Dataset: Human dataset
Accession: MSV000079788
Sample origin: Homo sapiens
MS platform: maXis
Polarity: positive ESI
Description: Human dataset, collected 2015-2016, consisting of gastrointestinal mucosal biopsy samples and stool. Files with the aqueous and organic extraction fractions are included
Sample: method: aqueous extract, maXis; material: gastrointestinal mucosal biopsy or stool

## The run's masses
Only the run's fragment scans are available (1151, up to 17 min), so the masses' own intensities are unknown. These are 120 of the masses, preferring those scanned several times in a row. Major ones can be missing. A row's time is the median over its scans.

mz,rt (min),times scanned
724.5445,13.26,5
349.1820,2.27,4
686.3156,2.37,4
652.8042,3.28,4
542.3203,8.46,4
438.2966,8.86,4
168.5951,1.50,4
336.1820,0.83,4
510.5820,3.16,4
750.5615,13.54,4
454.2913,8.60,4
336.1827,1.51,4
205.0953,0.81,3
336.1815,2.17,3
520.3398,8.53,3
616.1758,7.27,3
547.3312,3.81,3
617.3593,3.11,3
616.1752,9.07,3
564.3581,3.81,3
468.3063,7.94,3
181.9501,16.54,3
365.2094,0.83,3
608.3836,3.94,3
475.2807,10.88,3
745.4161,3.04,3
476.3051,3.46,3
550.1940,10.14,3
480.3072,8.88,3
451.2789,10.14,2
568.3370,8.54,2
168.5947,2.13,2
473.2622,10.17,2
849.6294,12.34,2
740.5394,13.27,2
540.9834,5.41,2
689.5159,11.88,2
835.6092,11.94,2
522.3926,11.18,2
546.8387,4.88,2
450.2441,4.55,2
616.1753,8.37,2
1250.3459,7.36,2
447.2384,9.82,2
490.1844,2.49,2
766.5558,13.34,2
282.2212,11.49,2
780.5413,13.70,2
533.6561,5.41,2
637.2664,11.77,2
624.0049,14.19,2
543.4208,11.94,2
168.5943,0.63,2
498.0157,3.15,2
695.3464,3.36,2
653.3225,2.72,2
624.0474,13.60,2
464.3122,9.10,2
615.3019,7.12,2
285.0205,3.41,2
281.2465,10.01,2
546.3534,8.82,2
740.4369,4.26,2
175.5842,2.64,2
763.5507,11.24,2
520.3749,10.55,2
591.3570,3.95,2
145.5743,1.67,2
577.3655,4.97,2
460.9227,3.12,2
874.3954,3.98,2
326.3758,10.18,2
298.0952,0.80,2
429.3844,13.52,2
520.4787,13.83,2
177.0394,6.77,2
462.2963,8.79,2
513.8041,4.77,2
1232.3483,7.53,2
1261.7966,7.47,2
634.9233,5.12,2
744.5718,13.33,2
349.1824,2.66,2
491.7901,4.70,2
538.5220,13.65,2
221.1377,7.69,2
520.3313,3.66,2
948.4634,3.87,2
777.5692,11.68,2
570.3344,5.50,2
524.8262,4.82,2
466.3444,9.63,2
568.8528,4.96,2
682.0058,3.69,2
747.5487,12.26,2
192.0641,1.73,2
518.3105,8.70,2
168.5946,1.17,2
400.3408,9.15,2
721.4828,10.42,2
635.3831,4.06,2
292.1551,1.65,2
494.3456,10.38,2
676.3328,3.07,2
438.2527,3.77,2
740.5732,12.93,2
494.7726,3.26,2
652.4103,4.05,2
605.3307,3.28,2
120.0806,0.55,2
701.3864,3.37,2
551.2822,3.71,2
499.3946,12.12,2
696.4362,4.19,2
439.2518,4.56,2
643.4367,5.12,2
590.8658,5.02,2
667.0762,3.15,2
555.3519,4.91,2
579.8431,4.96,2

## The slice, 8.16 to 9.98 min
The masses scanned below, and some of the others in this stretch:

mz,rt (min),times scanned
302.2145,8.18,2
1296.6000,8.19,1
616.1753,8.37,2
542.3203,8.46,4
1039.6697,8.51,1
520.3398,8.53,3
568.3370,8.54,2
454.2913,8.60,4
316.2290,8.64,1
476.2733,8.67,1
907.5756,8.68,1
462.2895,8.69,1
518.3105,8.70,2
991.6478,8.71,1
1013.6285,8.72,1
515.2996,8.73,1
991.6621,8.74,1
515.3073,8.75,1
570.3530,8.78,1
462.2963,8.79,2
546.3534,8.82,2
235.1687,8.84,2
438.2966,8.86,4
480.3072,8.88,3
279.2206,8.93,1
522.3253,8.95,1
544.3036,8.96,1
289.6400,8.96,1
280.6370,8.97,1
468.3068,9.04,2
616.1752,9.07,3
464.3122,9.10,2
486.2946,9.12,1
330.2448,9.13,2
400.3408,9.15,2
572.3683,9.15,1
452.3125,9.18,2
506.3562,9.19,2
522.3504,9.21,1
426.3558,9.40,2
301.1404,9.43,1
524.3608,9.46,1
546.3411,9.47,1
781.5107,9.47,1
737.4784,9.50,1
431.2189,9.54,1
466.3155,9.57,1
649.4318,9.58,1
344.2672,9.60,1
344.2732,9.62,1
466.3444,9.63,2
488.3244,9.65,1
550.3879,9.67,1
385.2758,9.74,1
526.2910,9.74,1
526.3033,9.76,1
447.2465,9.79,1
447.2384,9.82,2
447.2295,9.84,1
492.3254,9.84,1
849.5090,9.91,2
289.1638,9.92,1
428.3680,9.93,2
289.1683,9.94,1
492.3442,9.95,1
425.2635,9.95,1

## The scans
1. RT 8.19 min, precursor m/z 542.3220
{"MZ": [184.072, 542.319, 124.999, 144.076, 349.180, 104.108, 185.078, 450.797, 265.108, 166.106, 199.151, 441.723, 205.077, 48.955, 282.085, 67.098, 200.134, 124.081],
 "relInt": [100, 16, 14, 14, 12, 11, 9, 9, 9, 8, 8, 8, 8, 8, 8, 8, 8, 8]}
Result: Level 3: LPC 20:5 | C28H48NO7P | [M+H]+.
Peak formulas, by exact mass: 104.108 C5H14NO+; 124.999 C2H6O4P+; 166.106 C6H16NO4+; 184.072 C5H15NO4P+; 542.319 C28H49NO7P+ precursor

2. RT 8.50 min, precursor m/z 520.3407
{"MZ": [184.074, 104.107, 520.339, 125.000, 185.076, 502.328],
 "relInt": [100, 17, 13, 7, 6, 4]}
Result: [M+H]+ of LPC 18:2, C26H50NO7P (rule-based lipid annotation). The chain is known only by its carbons and double bonds.
Peak formulas, by exact mass: 104.107 C5H14NO+; 125.000 C2H6O4P+; 502.328 C26H49NO6P+ loss of H2O; 520.339 C26H51NO7P+ precursor

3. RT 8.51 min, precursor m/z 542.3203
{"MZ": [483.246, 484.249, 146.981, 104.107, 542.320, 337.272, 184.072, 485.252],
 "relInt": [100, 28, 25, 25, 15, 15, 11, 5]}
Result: Appears at about the same time as scan 2, and together they fit one molecule, C26H50NO7P, as [M+H]+ there and [M+Na]+ here. The ion is then C26H50NNaO7P+.
Peak formulas, by exact mass: 104.107 C5H14NO+; 146.981 C2H5NaO4P+; 483.246 C23H41NaO7P+ loss of C3H9N; 542.320 C26H50NNaO7P+ precursor

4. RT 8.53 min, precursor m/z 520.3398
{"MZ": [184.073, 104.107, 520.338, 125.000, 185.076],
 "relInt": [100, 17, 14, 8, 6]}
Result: Level 3: LPC 18:2 | C26H50NO7P | [M+H]+.
Peak formulas, by exact mass: 104.107 C5H14NO+; 125.000 C2H6O4P+; 184.073 C5H15NO4P+; 520.338 C26H51NO7P+ precursor

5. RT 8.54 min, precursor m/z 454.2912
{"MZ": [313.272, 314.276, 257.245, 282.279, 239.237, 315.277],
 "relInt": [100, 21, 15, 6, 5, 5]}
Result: lysophosphatidylethanolamine; LPE 16:0; C21H44NO7P; [M+H]+. The spectrum gives chain length, not branching or attachment site.
Peak formulas, by exact mass: 239.237 C16H31O+; 257.245 C16H33O2+; 282.279 C18H36NO+; 313.272 C19H37O3+

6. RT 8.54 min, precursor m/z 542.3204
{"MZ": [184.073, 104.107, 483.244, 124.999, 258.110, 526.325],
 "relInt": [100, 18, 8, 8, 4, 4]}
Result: Appears at about the same time as scan 2, and together they fit one molecule, C26H50NO7P, as [M+H]+ there and [M+Na]+ here. So this ion is probably C26H50NNaO7P+.
Peak formulas, by exact mass: 104.107 C5H14NO+; 483.244 C23H41NaO7P+ loss of C3H9N

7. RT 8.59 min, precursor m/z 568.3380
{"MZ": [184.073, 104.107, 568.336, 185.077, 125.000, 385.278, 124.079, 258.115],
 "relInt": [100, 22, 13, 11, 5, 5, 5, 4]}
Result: [M+H]+ of LPC 22:6, C30H50NO7P (rule-based lipid annotation). The chain is known only by its carbons and double bonds.
Peak formulas, by exact mass: 104.107 C5H14NO+; 125.000 C2H6O4P+; 184.073 C5H15NO4P+; 568.336 C30H51NO7P+ precursor

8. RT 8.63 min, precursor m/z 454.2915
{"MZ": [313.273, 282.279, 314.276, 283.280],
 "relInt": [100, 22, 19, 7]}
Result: Level 3: LPE 16:0 | C21H44NO7P | [M+H]+. The spectrum gives chain length, not branching or attachment site.
Peak formulas, by exact mass: 282.279 C18H36NO+; 313.273 C19H37O3+

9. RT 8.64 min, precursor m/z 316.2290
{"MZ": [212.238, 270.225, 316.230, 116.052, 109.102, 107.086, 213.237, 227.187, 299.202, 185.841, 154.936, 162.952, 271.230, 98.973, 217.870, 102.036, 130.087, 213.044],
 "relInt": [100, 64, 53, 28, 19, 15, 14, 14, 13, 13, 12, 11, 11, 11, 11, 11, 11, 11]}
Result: Losses from the precursor: NH3 to 299.202, CH2O2 to 270.225. Fragments with one fitting formula: 109.102 C8H13+, 107.086 C8H11+. Formula candidates: C17H34NO2S+, score 0.32. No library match.

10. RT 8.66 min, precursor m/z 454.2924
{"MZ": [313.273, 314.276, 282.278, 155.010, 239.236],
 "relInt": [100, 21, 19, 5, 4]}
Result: Fragments are those of a lysophosphatidylethanolamine. Mass fits LPE 16:0, C21H44NO7P, as [M+H]+. Branching and the place of the chain on the backbone are not determined.
Peak formulas, by exact mass: 155.010 C3H8O5P+; 239.236 C16H31O+; 282.278 C18H36NO+; 313.273 C19H37O3+

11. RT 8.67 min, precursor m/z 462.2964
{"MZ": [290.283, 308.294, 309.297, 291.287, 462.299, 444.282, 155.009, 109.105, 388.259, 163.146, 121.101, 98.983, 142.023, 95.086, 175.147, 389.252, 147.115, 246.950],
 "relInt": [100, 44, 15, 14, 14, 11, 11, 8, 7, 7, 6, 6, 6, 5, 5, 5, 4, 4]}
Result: Probably LPE O-18:3, C23H44NO6P, as [M+H]+. (p = 0.84).
Peak formulas, by exact mass: 95.086 C7H11+; 98.983 H4O4P+; 121.101 C9H13+; 147.115 C11H15+; 155.009 C3H8O5P+; 175.147 C13H19+; 290.283 C20H36N+; 308.294 C20H38NO+; 388.259 C20H39NO4P+ loss of C3H6O2; 462.299 C23H45NO6P+ precursor

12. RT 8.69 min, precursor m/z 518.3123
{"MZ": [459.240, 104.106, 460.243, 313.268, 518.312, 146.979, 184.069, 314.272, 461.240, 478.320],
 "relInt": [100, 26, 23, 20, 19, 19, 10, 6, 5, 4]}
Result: Losses from the precursor: C3H9N to 459.240. Fragments with one fitting formula: 104.106 C5H14NO+. Possible markers: 104.106 (choline). Formula: undetermined. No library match.

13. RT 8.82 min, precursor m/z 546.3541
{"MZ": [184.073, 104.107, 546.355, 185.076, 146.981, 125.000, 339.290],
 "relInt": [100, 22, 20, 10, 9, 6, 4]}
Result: Likely formula C28H52NO7P ([M+H]+, ion C28H53NO7P+). (p = 0.99). Likely class: Glycerophospholipids.
Peak formulas, by exact mass: 104.107 C5H14NO+; 125.000 C2H6O4P+; 184.073 C5H15NO4P+; 339.290 C21H39O3+; 546.355 C28H53NO7P+ precursor

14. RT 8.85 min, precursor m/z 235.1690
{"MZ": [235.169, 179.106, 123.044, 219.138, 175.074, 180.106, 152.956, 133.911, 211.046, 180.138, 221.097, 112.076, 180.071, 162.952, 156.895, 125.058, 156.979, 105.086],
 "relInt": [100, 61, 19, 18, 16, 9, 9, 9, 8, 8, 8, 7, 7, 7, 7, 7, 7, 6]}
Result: Likely formula C15H22O2 ([M+H]+, ion C15H23O2+).

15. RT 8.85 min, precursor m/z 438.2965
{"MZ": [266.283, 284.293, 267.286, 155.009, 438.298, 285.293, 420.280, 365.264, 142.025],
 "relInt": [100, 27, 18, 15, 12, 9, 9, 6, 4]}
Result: Likely formula C21H44NO6P ([M+H]+, ion C21H45NO6P+). (p = 0.94). Likely class: Glycerophospholipids.
Peak formulas, by exact mass: 142.025 C2H9NO4P+; 155.009 C3H8O5P+; 266.283 C18H36N+; 284.293 C18H38NO+; 438.298 C21H45NO6P+ precursor

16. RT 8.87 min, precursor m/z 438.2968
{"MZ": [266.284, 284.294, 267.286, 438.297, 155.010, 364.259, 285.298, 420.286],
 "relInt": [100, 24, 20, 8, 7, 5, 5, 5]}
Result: C21H44NO6P, seen as [M+H]+: LPE O-16:1. The chain is known only by its carbons and double bonds.
Peak formulas, by exact mass: 155.010 C3H8O5P+; 266.284 C18H36N+; 284.294 C18H38NO+; 364.259 C18H39NO4P+ loss of C3H6O2; 420.286 C21H43NO5P+ loss of H2O; 438.297 C21H45NO6P+ precursor

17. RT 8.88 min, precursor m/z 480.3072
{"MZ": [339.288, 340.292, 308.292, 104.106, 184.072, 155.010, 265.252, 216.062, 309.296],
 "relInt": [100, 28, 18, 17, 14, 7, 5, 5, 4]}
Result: Ion formula C23H47NO7P+; adduct and structure open. (p = 1.00).
Peak formulas, by exact mass: 104.106 C5H14NO+; 155.010 C3H8O5P+; 184.072 C5H15NO4P+; 216.062 C5H15NO6P+; 265.252 C18H33O+; 308.292 C20H38NO+; 339.288 C21H39O3+

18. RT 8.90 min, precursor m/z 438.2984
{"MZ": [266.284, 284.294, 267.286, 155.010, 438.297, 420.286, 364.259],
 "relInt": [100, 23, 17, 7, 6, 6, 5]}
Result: C21H44NO6P, seen as [M+H]+: LPE O-16:1. Belongs to ether lysophosphatidylethanolamine.
Peak formulas, by exact mass: 155.010 C3H8O5P+; 266.284 C18H36N+; 284.294 C18H38NO+; 364.259 C18H39NO4P+ loss of C3H6O2; 420.286 C21H43NO5P+ loss of H2O; 438.297 C21H45NO6P+ precursor

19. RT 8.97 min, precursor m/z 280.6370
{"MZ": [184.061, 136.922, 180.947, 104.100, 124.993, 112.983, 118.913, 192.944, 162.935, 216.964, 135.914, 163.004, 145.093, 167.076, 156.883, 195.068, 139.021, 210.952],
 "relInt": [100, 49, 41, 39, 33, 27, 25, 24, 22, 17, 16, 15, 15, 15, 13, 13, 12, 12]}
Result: Likely inorganic or metal-containing ion. (p = 0.80)

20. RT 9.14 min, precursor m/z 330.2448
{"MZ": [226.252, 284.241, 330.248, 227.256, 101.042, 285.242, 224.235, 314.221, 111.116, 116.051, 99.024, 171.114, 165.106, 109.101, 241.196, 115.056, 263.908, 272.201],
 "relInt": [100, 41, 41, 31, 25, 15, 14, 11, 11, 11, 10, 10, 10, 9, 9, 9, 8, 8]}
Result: Best ion formula, uncertain: C18H36NO2S+. (p = 0.52).
Peak formulas, by exact mass: 101.042 C5H9S+; 109.101 C8H13+; 111.116 C8H15+; 115.056 C6H11S+; 224.235 C15H30N+; 226.252 C15H32N+; 241.196 C15H29S+ loss of C3H7NO2; 284.241 C17H34NS+ loss of CH2O2; 330.248 C18H36NO2S+ precursor

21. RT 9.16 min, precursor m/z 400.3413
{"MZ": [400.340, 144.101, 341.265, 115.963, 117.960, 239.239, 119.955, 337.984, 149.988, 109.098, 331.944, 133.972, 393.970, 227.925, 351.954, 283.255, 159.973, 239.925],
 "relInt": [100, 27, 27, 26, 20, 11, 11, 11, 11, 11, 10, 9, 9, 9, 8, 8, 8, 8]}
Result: Ion formula C23H46NO4+; adduct and structure open.

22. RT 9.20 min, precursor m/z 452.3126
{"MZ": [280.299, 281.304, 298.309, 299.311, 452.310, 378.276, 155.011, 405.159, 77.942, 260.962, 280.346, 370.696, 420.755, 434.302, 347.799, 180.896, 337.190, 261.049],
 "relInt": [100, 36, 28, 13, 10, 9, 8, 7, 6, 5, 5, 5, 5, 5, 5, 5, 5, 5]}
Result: Best ion formula, uncertain: C22H47NO6P+. (p = 0.84).
Peak formulas, by exact mass: 280.299 C19H38N+; 298.309 C19H40NO+; 378.276 C19H41NO4P+ loss of C3H6O2; 434.302 C22H45NO5P+ loss of H2O; 452.310 C22H47NO6P+ precursor

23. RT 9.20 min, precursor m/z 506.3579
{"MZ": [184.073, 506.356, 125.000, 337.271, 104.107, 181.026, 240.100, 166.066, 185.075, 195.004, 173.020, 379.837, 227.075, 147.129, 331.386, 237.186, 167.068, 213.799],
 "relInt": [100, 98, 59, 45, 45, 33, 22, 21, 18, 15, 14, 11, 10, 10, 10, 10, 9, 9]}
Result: Likely formula C26H52NO6P ([M+H]+, ion C26H53NO6P+). (p = 0.99). Likely class: Glycerophospholipids.
Peak formulas, by exact mass: 104.107 C5H14NO+; 125.000 C2H6O4P+; 166.066 C12H8N+; 173.020 C3H10O6P+; 181.026 C5H10O5P+; 184.073 C5H15NO4P+; 195.004 C5H8O6P+; 237.186 C15H25O2+; 337.271 C21H37O3+; 506.356 C26H53NO6P+ precursor

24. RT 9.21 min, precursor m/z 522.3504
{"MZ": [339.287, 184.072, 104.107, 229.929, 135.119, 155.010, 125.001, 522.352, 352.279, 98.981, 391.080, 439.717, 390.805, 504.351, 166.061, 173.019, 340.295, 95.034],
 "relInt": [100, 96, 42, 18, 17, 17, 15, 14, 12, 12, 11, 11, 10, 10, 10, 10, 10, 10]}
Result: Best ion formula, uncertain: C26H53NO7P+. (p = 0.74). Likely class: Glycerophospholipids.
Peak formulas, by exact mass: 95.034 C2H7O4+; 104.107 C5H14NO+; 125.001 C2H6O4P+; 155.010 C3H8O5P+; 166.061 C5H13NO3P+; 184.072 C5H15NO4P+; 339.287 C21H39O3+; 522.352 C26H53NO7P+ precursor

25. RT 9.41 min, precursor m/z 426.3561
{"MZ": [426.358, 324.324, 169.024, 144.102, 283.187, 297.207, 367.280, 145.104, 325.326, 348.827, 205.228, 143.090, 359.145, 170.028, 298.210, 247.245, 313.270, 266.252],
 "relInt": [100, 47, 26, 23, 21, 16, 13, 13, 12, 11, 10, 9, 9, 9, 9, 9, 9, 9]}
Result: Best ion formula, uncertain: C25H48NO4+.

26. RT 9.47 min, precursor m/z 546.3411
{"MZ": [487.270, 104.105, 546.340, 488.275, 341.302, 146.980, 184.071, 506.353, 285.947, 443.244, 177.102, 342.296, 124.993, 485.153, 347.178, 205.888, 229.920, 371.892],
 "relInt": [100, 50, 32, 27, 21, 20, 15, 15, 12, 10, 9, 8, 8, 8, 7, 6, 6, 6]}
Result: Losses from the precursor: C3H9N to 487.270. Fragments with one fitting formula: 104.105 C5H14NO+. Possible markers: 104.105 (choline). Formula: undetermined. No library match.

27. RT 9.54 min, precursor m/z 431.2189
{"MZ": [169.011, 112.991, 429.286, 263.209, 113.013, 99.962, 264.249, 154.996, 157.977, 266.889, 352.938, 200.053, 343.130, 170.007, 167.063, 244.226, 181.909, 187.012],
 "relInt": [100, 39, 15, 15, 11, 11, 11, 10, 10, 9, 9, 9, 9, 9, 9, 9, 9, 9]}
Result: Formula: undetermined. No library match.

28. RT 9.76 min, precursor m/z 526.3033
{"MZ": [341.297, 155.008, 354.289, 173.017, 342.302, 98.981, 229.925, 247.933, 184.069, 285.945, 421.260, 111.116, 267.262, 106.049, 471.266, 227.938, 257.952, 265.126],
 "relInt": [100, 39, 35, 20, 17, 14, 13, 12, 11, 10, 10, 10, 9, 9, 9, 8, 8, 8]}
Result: Fragments with one fitting formula: 111.116 C8H15+, 106.049 C3H8NO3+. Formula: undetermined. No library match.

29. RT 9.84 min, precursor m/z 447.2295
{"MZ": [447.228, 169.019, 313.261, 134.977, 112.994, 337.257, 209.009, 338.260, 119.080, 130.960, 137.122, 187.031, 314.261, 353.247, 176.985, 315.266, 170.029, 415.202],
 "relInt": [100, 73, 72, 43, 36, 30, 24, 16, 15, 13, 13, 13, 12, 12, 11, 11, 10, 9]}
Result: Losses from the precursor: CH4O to 415.202. Fragments with one fitting formula: 119.080 C4H11N2O2+. Formula: undetermined. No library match.

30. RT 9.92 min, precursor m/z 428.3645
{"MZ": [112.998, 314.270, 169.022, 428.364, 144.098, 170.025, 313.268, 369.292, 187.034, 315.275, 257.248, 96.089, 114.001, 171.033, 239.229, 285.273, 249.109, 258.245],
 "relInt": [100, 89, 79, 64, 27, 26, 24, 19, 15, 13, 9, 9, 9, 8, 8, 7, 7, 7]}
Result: Losses from the precursor: C3H9N to 369.292. Fragments with one fitting formula: 169.022 C6H5N2O4+. Formula: undetermined. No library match.

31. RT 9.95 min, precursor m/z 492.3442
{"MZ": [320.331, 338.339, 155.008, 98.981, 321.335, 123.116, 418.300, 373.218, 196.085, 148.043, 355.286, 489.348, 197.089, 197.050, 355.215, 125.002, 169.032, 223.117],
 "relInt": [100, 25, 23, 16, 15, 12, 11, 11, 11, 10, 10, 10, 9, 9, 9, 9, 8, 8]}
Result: Best ion formula, uncertain: C25H51NO6P+. (p = 0.84).
Peak formulas, by exact mass: 123.116 C9H15+; 320.331 C22H42N+; 338.339 C22H44NO+

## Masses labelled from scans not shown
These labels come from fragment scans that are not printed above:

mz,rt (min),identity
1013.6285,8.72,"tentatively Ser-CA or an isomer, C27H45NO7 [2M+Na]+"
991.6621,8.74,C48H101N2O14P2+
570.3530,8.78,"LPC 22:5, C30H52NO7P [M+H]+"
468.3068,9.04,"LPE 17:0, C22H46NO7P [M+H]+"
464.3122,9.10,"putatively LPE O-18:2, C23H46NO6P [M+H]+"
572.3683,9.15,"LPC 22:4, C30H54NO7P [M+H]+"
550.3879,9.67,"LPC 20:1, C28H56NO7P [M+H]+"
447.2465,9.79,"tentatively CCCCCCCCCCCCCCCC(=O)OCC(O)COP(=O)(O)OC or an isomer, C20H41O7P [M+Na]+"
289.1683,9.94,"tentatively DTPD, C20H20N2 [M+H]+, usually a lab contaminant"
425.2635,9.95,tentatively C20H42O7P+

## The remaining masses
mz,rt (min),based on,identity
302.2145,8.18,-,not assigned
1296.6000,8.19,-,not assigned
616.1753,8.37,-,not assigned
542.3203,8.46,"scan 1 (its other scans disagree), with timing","LPC 20:5, C28H48NO7P [M+H]+, though it may just be [M+Na]+ of the molecule that gives 520.3398 (LPC 18:2)"
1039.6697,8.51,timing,probably [2M+H]+ of the molecule that gives 520.3398 (LPC 18:2)
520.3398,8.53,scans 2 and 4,"LPC 18:2, C26H50NO7P [M+H]+"
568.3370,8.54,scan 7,"LPC 22:6, C30H50NO7P [M+H]+"
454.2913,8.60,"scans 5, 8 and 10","LPE 16:0, C21H44NO7P [M+H]+"
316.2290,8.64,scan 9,not assigned
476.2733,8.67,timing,probably [M+Na]+ of the molecule that gives 454.2913 (LPE 16:0)
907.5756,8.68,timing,probably [2M+H]+ of the molecule that gives 454.2913 (LPE 16:0)
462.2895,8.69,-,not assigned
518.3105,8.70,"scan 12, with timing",probably [M+Na]+ of the molecule that gives 1013.6285 (tentatively Ser-CA or an isomer)
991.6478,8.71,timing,probably [2M+H]+ of the molecule that gives 1013.6285 (tentatively Ser-CA or an isomer)
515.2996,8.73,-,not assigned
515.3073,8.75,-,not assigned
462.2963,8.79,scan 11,"likely LPE O-18:3, C23H44NO6P [M+H]+"
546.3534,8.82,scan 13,probably C28H52NO7P [M+H]+
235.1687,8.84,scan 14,probably C15H22O2 [M+H]+
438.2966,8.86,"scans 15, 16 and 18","putatively LPE O-16:1, C21H44NO6P [M+H]+"
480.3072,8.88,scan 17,C23H47NO7P+
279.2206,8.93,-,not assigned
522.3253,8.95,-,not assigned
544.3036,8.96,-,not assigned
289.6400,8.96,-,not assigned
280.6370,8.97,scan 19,probably an inorganic or metal-containing ion
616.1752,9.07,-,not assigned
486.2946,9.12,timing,probably [M+Na]+ of the molecule that gives 464.3122 (putatively LPE O-18:2)
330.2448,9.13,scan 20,tentatively C18H36NO2S+
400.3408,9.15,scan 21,probably C23H46NO4+
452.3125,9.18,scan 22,tentatively C22H47NO6P+
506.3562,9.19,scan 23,probably C26H52NO6P [M+H]+
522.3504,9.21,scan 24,tentatively C26H53NO7P+
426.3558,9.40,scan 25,tentatively C25H48NO4+
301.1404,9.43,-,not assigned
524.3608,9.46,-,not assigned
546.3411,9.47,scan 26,not assigned
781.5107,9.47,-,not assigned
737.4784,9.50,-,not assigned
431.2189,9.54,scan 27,not assigned
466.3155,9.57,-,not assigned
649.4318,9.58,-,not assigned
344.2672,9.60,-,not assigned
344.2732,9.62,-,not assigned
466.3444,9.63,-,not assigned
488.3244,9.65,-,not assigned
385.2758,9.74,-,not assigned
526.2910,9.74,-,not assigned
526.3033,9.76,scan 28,not assigned
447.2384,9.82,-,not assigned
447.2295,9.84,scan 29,not assigned
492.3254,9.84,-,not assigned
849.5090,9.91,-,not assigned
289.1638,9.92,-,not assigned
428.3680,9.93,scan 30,not assigned
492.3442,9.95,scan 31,tentatively C25H51NO6P+

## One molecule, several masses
- At 8.53 min, 2 masses probably come from one molecule, LPC 18:2 (C26H50NO7P): 520.3398 [M+H]+ and 1039.6697 [2M+H]+.
- At 8.60 min, 3 masses probably come from one molecule, LPE 16:0 (C21H44NO7P): 454.2913 [M+H]+, 476.2733 [M+Na]+ and 907.5756 [2M+H]+.
- At 8.72 min, 3 masses probably come from one molecule, tentatively Ser-CA or an isomer (C27H45NO7): 1013.6285 [2M+Na]+, 518.3105 [M+Na]+ and 991.6478 [2M+H]+.
- At 9.10 min, 2 masses probably come from one molecule, putatively LPE O-18:2 (C23H46NO6P): 464.3122 [M+H]+ and 486.2946 [M+Na]+.